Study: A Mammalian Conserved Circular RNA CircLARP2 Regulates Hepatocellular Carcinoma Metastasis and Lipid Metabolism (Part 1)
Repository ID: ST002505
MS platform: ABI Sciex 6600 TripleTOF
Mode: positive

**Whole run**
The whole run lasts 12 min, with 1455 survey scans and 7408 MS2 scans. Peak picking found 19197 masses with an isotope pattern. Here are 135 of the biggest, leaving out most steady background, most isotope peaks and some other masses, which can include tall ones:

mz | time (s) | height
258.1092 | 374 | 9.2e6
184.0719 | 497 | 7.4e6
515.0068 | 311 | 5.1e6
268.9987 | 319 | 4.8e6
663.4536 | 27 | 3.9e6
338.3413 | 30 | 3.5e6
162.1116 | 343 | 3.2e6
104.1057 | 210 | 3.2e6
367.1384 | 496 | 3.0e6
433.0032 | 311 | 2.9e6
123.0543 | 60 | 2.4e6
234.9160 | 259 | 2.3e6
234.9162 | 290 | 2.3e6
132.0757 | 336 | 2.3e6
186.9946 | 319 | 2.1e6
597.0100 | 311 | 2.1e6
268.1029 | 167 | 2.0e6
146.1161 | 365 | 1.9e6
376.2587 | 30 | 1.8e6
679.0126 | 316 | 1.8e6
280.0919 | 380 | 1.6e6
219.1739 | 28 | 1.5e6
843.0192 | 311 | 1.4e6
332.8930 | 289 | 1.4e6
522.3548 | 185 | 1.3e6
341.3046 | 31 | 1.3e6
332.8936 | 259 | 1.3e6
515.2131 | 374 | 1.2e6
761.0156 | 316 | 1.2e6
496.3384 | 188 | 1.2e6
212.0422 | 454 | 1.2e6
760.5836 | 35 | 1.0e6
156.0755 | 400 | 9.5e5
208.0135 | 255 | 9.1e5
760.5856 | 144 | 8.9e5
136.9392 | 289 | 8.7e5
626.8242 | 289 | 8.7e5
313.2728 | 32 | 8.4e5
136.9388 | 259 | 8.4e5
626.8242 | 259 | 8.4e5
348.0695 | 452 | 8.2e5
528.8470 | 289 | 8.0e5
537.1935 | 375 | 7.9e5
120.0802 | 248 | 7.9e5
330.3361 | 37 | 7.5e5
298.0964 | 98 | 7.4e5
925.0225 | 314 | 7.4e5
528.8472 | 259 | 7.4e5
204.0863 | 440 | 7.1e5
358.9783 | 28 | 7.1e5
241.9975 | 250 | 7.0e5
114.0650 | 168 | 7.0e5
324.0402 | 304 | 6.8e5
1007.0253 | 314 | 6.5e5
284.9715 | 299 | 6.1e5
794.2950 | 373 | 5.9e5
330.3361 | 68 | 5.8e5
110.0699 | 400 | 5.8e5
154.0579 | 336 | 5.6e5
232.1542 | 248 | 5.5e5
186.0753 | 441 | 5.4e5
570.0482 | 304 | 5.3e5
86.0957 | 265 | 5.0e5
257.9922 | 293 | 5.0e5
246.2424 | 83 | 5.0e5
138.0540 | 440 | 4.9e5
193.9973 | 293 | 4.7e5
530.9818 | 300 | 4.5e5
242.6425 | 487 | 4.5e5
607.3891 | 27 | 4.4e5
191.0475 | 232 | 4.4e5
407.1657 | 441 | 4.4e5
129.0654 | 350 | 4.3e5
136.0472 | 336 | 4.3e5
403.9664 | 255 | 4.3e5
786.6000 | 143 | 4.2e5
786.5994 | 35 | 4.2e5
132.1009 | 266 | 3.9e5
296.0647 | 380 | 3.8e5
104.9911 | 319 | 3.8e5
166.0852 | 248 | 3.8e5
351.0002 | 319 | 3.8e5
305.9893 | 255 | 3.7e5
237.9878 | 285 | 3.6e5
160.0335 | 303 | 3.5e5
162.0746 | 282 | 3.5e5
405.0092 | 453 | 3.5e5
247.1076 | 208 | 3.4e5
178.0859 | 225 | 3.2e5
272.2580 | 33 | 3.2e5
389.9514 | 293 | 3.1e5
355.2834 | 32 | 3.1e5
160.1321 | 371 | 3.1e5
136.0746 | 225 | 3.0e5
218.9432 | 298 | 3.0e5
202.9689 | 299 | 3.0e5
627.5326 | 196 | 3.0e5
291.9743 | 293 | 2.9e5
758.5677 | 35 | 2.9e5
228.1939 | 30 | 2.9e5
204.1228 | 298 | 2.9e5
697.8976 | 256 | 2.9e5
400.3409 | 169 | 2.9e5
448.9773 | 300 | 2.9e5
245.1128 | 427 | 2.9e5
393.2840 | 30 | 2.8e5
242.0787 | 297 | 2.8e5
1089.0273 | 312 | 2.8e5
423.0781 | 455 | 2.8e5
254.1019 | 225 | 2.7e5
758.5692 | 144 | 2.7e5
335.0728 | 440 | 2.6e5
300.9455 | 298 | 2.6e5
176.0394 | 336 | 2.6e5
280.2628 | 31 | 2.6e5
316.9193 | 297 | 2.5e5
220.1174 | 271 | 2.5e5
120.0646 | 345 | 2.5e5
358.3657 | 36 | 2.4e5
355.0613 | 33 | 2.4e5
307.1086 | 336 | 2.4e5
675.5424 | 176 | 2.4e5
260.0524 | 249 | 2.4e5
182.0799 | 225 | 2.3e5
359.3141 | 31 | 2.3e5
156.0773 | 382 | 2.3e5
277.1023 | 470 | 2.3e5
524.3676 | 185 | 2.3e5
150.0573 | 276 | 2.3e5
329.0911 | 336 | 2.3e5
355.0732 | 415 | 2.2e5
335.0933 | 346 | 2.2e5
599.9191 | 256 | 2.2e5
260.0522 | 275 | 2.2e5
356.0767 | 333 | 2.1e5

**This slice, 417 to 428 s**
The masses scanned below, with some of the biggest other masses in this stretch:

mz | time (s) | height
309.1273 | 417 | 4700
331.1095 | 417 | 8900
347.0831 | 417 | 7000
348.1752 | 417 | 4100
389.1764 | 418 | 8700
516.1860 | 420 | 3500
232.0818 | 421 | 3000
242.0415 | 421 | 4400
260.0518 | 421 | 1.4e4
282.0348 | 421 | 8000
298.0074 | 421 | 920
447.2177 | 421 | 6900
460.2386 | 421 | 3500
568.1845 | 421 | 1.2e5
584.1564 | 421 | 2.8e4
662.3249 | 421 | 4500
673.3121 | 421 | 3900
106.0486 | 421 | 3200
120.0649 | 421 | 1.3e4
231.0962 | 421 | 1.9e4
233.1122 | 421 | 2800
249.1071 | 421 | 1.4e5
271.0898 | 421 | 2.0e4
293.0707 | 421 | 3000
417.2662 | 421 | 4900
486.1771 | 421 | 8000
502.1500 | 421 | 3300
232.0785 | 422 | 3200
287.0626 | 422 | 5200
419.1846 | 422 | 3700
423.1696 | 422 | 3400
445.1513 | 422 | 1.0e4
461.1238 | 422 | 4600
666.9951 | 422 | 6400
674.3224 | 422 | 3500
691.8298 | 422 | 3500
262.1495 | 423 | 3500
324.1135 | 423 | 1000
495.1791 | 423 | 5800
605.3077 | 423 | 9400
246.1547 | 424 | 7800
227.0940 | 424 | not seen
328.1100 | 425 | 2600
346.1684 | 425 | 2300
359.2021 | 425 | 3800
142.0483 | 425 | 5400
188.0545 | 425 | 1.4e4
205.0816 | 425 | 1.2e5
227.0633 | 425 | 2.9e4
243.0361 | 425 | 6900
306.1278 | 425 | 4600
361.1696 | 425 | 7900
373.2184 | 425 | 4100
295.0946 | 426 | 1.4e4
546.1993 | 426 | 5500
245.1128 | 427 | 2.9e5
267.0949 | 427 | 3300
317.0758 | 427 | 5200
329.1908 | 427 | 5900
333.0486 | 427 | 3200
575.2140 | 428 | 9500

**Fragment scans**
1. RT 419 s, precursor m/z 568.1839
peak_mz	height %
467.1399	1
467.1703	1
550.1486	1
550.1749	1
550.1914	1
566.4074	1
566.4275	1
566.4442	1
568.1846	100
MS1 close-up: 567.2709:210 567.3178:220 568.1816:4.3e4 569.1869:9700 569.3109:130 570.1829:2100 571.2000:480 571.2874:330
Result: The ion is C20H35NNaO16+. This ion alone may not settle the call.

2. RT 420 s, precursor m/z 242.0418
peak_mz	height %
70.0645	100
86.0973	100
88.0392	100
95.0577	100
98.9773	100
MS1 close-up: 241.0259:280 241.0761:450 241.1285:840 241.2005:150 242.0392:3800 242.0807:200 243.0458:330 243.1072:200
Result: Tentative composition C6H13NO7P+. This ion alone may not settle the call. Confidence 0.88.
Annotated peaks: 88.0392 C3H6NO2+ (loss of C3H7O5P); 86.0973 C5H12N+ (loss of CHO7P); 70.0645 C4H8N+ (loss of C2H5O7P)

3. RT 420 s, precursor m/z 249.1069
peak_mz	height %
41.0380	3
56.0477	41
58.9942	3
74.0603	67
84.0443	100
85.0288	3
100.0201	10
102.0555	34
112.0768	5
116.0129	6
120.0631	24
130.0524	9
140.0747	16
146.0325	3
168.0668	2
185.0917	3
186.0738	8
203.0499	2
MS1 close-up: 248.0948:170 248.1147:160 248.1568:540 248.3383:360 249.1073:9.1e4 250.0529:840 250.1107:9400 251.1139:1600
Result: Likely gamma-glutamylthreonine, CC(O)C(NC(=O)CCC(N)C(=O)O)C(=O)O (C9H16N2O6, [M+H]+). Confidence 0.76.
Structure candidates for C9H16N2O6 [M+H]+, most likely first: gamma-glutamylthreonine, CC(O)C(NC(=O)CCC(N)C(=O)O)C(=O)O 0.76; not listed 0.24
Annotated peaks: 112.0768 C6H10NO+ (loss of C3H7NO5); 102.0555 C4H8NO2+ from *CCC(N)C(=O)O; 84.0443 C4H6NO+ (loss of C5H11NO5); 74.0603 C3H8NO+ (loss of C6H9NO5)

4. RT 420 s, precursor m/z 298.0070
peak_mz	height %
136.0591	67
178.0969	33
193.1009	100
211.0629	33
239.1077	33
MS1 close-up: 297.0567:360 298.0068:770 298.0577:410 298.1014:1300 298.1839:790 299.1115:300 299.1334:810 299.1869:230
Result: Tentative composition C6H14KNO8P+. This ion alone may not settle the call. Some main peaks are unassigned, so the spectrum may be mixed. The spectrum may be mixed.

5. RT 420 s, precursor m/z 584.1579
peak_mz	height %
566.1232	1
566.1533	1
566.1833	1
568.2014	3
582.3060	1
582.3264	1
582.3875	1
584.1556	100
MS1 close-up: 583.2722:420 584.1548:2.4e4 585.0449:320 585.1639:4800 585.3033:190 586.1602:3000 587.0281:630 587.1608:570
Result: Tentative composition C20H35KNO16+. This ion alone may not settle the call.

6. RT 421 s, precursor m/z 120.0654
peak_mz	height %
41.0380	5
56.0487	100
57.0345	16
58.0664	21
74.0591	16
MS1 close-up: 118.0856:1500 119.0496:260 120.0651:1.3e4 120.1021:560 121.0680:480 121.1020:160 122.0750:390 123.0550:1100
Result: C4H10NO3+; most likely C4H9NO3 as [M+H]+. No structure assigned. Confidence 1.00.
Structure candidates for C4H9NO3 [M+H]+, most likely first: threonine, CC(O)C(N)C(=O)O 0.31; N-(1,1-dihydroxypropan-2-yl)formamide, CC(NC=O)C(O)O 0.04; N-(1,2-dihydroxypropyl)formamide, CC(O)C(O)NC=O 0.03; not listed 0.62
Annotated peaks: 74.0591 C3H8NO+ (loss of CH2O2); 58.0664 C3H8N+ (loss of CH2O3); 57.0345 C3H5O+ (loss of CH5NO2); 56.0487 C3H6N+ (loss of CH2O2 + H2O); 41.0380 C3H5+ (loss of CH5NO3)

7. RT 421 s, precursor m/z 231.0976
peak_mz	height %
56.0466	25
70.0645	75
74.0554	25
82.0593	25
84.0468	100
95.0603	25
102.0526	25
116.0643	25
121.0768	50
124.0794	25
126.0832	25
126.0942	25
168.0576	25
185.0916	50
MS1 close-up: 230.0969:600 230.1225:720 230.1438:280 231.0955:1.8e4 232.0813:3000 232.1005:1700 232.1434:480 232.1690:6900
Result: Tentative composition C9H15N2O5+. This scan alone may not settle the call. Some main peaks are unassigned, so the spectrum may be mixed.

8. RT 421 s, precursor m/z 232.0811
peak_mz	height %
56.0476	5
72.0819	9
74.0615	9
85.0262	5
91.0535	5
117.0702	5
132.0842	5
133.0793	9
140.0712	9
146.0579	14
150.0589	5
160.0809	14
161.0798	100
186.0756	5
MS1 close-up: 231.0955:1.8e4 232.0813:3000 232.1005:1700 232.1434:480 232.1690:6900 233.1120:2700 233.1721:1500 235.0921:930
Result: The ion is C9H14NO6+. This ion alone may not settle the call. Confidence 0.98.
Annotated peaks: 186.0756 C8H12NO4+ (loss of CH2O2); 161.0798 C7H13O4+ (loss of C2HNO2); 140.0712 C7H10NO2+ (loss of C2H4O4); 91.0535 C7H7+ (loss of C2H7NO6); 72.0819 C4H10N+ (loss of C5H4O6)

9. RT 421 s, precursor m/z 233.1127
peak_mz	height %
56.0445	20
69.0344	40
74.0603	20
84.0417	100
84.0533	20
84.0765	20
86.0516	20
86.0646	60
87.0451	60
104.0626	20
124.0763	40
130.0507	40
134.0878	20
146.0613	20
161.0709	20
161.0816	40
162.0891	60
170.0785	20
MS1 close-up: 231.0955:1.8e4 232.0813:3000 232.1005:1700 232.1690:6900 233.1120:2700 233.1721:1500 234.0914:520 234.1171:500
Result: C9H17N2O5+; most likely C9H16N2O5 as [M+H]+. No structure assigned. This scan alone may not settle the call. Confidence 0.91.
Structure candidates for C9H16N2O5 [M+H]+, most likely first: H-val-asp-oh, CC(C)C(N)C(=O)NC(CC(=O)O)C(=O)O 0.40; not listed 0.60
Annotated peaks: 161.0816 C7H13O4+ (loss of C2H4N2O); 161.0709 C9H9N2O+; 130.0507 C5H8NO3+ (loss of C4H9NO2); 124.0763 C7H10NO+ (loss of C2H7NO4); 87.0451 C4H7O2+ (loss of C5H10N2O3); 74.0603 C3H8NO+ (loss of C6H9NO4); 69.0344 C4H5O+ (loss of C5H12N2O4)

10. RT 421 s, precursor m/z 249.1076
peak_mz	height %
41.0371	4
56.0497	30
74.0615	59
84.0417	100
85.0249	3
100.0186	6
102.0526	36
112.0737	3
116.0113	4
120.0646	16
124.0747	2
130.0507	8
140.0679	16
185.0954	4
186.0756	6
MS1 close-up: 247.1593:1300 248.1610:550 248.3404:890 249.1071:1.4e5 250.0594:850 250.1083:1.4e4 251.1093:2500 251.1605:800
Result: Tentative composition C9H17N2O6+. This ion alone may not settle the call.

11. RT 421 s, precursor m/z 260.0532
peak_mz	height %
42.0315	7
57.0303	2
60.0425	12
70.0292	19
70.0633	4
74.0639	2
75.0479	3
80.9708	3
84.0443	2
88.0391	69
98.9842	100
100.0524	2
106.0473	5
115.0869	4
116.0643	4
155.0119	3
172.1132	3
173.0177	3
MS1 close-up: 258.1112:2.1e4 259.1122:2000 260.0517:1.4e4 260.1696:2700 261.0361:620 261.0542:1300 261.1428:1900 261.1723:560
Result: Appears at about the same time as scan 4, and the two masses fit one molecule, C6H14NO8P, as [M+K]+ there and [M+H]+ here. Tentatively glycero-3-phosphoserine, NC(COP(=O)(O)OCC(O)CO)C(=O)O (C6H14NO8P, [M+H]+). This scan alone may not settle the call. Confidence 0.58.
Structure candidates for C6H14NO8P [M+H]+, most likely first: glycero-3-phosphoserine, NC(COP(=O)(O)OCC(O)CO)C(=O)O 0.58; NC(COP(=O)(O)OC(CO)CO)C(=O)O 0.05; not listed 0.37
Annotated peaks: 98.9842 H4O4P+ (loss of C6H11NO4); 88.0391 C3H6NO2+ (loss of C3H9O6P); 70.0292 C3H4NO+

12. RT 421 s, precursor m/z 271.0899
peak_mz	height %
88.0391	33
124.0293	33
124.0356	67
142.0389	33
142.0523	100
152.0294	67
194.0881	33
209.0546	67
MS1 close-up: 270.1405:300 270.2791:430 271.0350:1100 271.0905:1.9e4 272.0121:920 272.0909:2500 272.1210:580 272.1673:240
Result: Elutes with scan 3, and the two masses fit one molecule, C9H16N2O6, as [M+H]+ there and [M+Na]+ here. That would make the ion C9H16N2NaO6+.
Structure candidates for C9H16N2O6 [M+Na]+, most likely first: gamma-glutamylthreonine, CC(O)C(NC(=O)CCC(N)C(=O)O)C(=O)O 0.17; Glu-Thr, CC(O)C(NC(=O)C(N)CCC(=O)O)C(=O)O 0.04; not listed 0.79
Annotated peaks: 124.0356 C4H7NNaO2+ (loss of C5H9NO4); 88.0391 C3H6NO2+ (loss of C6H10NNaO4)

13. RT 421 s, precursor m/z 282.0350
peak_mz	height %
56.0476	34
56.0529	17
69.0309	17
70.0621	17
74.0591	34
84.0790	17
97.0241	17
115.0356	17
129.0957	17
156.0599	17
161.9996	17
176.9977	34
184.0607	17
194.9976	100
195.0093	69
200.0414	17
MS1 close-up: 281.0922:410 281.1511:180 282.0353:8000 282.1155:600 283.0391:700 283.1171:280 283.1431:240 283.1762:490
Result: Comes out with scan 11, and together they fit one molecule, C6H14NO8P, as [M+H]+ there and [M+Na]+ here. The ion is then C6H14NNaO8P+.

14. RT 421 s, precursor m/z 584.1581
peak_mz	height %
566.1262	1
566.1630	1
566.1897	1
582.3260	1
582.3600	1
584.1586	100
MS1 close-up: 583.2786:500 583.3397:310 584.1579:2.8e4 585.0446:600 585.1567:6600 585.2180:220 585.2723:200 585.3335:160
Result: Tentative composition C20H35KNO16+. This ion alone may not settle the call.

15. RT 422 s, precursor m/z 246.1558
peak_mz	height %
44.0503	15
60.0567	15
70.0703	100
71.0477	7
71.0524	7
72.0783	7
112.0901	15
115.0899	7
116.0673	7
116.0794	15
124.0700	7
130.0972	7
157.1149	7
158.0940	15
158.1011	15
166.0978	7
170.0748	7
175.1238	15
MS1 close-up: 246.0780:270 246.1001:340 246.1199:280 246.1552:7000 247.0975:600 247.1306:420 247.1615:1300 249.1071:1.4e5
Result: The ion is C9H20N5O3+. This scan alone may not settle the call. Some main peaks are unassigned, so the spectrum may be mixed.

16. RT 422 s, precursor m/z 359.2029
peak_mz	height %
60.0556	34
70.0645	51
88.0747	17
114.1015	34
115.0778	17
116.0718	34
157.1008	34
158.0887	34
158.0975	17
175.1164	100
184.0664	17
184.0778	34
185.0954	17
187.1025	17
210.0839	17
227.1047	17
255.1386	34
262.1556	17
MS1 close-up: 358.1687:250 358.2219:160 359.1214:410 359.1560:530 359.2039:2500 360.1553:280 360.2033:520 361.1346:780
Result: Low-mass fragments fit 157.1008 C12H13+, 88.0747 C4H10NO+, 70.0645 C4H8N+. Possible markers: 70.0645 (proline immonium). No formula scored well. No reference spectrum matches.

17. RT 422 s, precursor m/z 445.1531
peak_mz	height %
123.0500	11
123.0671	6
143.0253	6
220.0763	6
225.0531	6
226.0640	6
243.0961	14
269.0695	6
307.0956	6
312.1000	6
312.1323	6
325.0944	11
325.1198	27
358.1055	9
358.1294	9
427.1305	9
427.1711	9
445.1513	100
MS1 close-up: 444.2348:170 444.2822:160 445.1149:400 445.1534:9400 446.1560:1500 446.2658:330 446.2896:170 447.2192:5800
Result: No formula scored well. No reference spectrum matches.

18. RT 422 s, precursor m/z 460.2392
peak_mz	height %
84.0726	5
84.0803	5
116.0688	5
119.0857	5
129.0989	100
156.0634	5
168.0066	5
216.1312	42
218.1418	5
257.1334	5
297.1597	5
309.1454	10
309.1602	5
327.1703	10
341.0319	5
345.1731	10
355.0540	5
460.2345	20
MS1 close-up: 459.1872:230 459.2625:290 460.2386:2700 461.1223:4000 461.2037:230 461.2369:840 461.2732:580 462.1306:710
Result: Low-mass fragments fit 119.0857 C9H11+, 84.0803 C5H10N+. No formula scored well. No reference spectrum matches.

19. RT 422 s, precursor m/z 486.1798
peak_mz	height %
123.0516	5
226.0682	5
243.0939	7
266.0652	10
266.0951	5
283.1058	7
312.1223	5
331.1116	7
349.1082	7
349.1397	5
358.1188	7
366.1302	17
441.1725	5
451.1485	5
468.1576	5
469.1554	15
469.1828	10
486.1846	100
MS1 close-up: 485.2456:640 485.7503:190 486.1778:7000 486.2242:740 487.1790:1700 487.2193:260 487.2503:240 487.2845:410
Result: Precursor loses NH3 to 469.1554. No formula scored well. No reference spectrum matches.

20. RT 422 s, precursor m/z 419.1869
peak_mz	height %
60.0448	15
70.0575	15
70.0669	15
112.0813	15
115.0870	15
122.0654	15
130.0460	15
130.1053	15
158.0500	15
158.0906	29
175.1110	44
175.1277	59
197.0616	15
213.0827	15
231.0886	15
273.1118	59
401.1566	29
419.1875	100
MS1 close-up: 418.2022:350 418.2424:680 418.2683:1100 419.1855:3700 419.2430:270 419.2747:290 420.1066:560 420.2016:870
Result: Low-mass fragments fit 115.0870 C5H11N2O+, 60.0448 C2H6NO+. No formula scored well. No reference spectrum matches.

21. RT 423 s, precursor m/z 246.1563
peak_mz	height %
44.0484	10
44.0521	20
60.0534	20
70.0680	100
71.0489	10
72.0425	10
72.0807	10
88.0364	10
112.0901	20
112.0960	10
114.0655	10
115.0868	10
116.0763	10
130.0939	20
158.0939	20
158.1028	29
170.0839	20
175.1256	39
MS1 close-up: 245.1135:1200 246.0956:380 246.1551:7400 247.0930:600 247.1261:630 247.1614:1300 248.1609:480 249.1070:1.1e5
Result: The ion is C9H20N5O3+. This scan alone may not settle the call. Some main peaks are unassigned, so the spectrum may be mixed.

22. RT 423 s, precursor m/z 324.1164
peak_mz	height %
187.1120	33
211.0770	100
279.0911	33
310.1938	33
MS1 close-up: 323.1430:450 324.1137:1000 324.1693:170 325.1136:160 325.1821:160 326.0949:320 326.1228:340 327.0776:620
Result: Tentative composition C15H19FN3O2S+. Confidence 0.51.

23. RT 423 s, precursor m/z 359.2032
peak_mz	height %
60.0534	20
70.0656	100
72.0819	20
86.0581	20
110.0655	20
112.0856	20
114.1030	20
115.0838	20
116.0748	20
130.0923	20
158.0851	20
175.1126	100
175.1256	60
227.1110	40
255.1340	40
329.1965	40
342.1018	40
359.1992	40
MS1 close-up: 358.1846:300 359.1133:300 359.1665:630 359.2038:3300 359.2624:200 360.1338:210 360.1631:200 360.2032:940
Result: Low-mass fragments fit 72.0819 C4H10N+, 70.0656 C4H8N+. Possible markers: 70.0656 (proline immonium). No formula scored well. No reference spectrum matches.

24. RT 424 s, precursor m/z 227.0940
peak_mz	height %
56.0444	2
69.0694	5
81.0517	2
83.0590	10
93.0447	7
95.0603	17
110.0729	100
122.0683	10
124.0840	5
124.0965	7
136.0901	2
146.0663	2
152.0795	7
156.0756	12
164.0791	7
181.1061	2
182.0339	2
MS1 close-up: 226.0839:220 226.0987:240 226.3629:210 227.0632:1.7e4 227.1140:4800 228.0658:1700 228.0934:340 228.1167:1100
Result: Low-mass fragments fit 95.0603 C5H7N2+. Formula candidates: C11H16ClN2O+, score 0.13. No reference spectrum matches.

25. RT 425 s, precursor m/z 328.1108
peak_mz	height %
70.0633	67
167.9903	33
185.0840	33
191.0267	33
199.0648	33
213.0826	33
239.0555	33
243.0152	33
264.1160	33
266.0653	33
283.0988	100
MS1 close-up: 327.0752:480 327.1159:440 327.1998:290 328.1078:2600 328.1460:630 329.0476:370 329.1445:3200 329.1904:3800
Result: Tentative composition C11H19N3NaO7+. This ion alone may not settle the call.

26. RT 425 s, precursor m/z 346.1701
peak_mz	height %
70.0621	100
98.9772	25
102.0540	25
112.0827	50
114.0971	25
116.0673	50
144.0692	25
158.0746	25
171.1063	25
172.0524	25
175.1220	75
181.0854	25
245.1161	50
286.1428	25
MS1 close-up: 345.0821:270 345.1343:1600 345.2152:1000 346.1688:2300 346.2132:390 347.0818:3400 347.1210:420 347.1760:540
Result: Tentative composition C13H24N5O6+. This ion alone may not settle the call.

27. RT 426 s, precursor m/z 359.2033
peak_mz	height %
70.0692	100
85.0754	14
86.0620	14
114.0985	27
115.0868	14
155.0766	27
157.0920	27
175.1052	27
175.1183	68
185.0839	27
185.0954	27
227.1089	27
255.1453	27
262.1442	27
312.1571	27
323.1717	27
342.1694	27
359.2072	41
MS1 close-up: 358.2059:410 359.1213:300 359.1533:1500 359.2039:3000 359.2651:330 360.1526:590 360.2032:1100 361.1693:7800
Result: Low-mass fragments fit 115.0868 C5H11N2O+, 85.0754 C4H9N2+. No formula scored well. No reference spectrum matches.

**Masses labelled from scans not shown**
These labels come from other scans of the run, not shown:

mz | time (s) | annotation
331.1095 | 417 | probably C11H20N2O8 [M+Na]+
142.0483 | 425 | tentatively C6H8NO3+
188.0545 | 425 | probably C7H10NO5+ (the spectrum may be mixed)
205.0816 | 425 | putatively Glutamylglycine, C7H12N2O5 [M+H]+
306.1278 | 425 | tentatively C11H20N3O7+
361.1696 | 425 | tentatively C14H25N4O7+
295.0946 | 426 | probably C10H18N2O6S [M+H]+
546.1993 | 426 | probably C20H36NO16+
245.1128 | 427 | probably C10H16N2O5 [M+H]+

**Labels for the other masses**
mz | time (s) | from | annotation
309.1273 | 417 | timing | probably [M+H]+ of the molecule that gives 331.1095 (C11H20N2O8)
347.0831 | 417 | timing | probably [M+K]+ of the molecule that gives 331.1095 (C11H20N2O8)
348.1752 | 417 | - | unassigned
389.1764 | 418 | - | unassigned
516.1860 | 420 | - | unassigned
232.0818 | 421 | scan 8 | probably C9H14NO6+
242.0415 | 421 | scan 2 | tentatively C6H13NO7P+
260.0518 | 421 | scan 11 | tentatively glycero-3-phosphoserine, C6H14NO8P [M+H]+
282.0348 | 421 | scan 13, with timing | probably [M+Na]+ of the molecule that gives 260.0518 (tentatively glycero-3-phosphoserine)
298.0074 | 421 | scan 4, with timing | probably [M+K]+ of the molecule that gives 260.0518 (tentatively glycero-3-phosphoserine)
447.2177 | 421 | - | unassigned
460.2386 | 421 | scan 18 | unassigned
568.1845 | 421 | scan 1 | probably C20H35NNaO16+
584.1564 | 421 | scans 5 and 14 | tentatively C20H35KNO16+
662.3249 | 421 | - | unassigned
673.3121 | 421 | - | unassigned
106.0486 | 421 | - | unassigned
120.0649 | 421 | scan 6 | probably C4H9NO3 [M+H]+
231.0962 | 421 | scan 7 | tentatively C9H15N2O5+ (the spectrum may be mixed)
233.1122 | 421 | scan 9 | probably C9H16N2O5 [M+H]+
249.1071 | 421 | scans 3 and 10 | likely gamma-glutamylthreonine, C9H16N2O6 [M+H]+
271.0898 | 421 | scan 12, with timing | probably [M+Na]+ of the molecule that gives 249.1071 (likely gamma-glutamylthreonine)
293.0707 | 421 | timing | probably [M+2Na-H]+ of the molecule that gives 249.1071 (likely gamma-glutamylthreonine)
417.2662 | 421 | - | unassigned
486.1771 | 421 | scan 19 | unassigned
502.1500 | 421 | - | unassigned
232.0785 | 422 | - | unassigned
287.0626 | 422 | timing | probably [M+K]+ of the molecule that gives 249.1071 (likely gamma-glutamylthreonine)
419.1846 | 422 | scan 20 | unassigned
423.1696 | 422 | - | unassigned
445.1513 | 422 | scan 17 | unassigned
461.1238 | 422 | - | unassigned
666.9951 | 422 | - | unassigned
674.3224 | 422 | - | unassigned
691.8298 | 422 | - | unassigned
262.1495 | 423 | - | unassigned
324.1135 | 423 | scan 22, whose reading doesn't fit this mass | unassigned
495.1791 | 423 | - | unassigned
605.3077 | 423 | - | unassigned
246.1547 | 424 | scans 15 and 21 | probably C9H20N5O3+ (the spectrum may be mixed)
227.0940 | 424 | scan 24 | unassigned
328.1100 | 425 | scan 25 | tentatively C11H19N3NaO7+
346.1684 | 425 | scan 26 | tentatively C13H24N5O6+
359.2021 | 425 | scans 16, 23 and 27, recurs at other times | unassigned (perhaps background, or a peak's tail)
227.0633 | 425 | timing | probably [M+Na]+ of the molecule that gives 205.0816 (putatively Glutamylglycine)
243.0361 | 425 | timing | probably [M+K]+ of the molecule that gives 205.0816 (putatively Glutamylglycine)
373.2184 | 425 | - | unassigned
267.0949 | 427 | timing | probably [M+Na]+ of the molecule that gives 245.1128 (C10H16N2O5)
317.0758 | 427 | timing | probably [M+Na]+ of the molecule that gives 295.0946 (C10H18N2O6S)
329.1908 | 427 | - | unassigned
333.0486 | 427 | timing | probably [M+K]+ of the molecule that gives 295.0946 (C10H18N2O6S)
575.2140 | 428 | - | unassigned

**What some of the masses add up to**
- At 417 s, 3 masses probably come from one molecule, C11H20N2O8: 331.1095 [M+Na]+, 309.1273 [M+H]+ and 347.0831 [M+K]+.
- At 421 s, 3 masses probably come from one molecule, tentatively glycero-3-phosphoserine (C6H14NO8P): 260.0518 [M+H]+, 282.0348 [M+Na]+ and 298.0074 [M+K]+.
- At 421 s, 4 masses probably come from one molecule, likely gamma-glutamylthreonine (C9H16N2O6): 249.1071 [M+H]+, 271.0898 [M+Na]+, 287.0626 [M+K]+ and 293.0707 [M+2Na-H]+.
- At 425 s, 3 masses probably come from one molecule, putatively Glutamylglycine (C7H12N2O5): 205.0816 [M+H]+, 227.0633 [M+Na]+ and 243.0361 [M+K]+.
- At 426 s, 3 masses probably come from one molecule, C10H18N2O6S: 295.0946 [M+H]+, 317.0758 [M+Na]+ and 333.0486 [M+K]+.
- At 427 s, 2 masses probably come from one molecule, C10H16N2O5: 245.1128 [M+H]+ and 267.0949 [M+Na]+.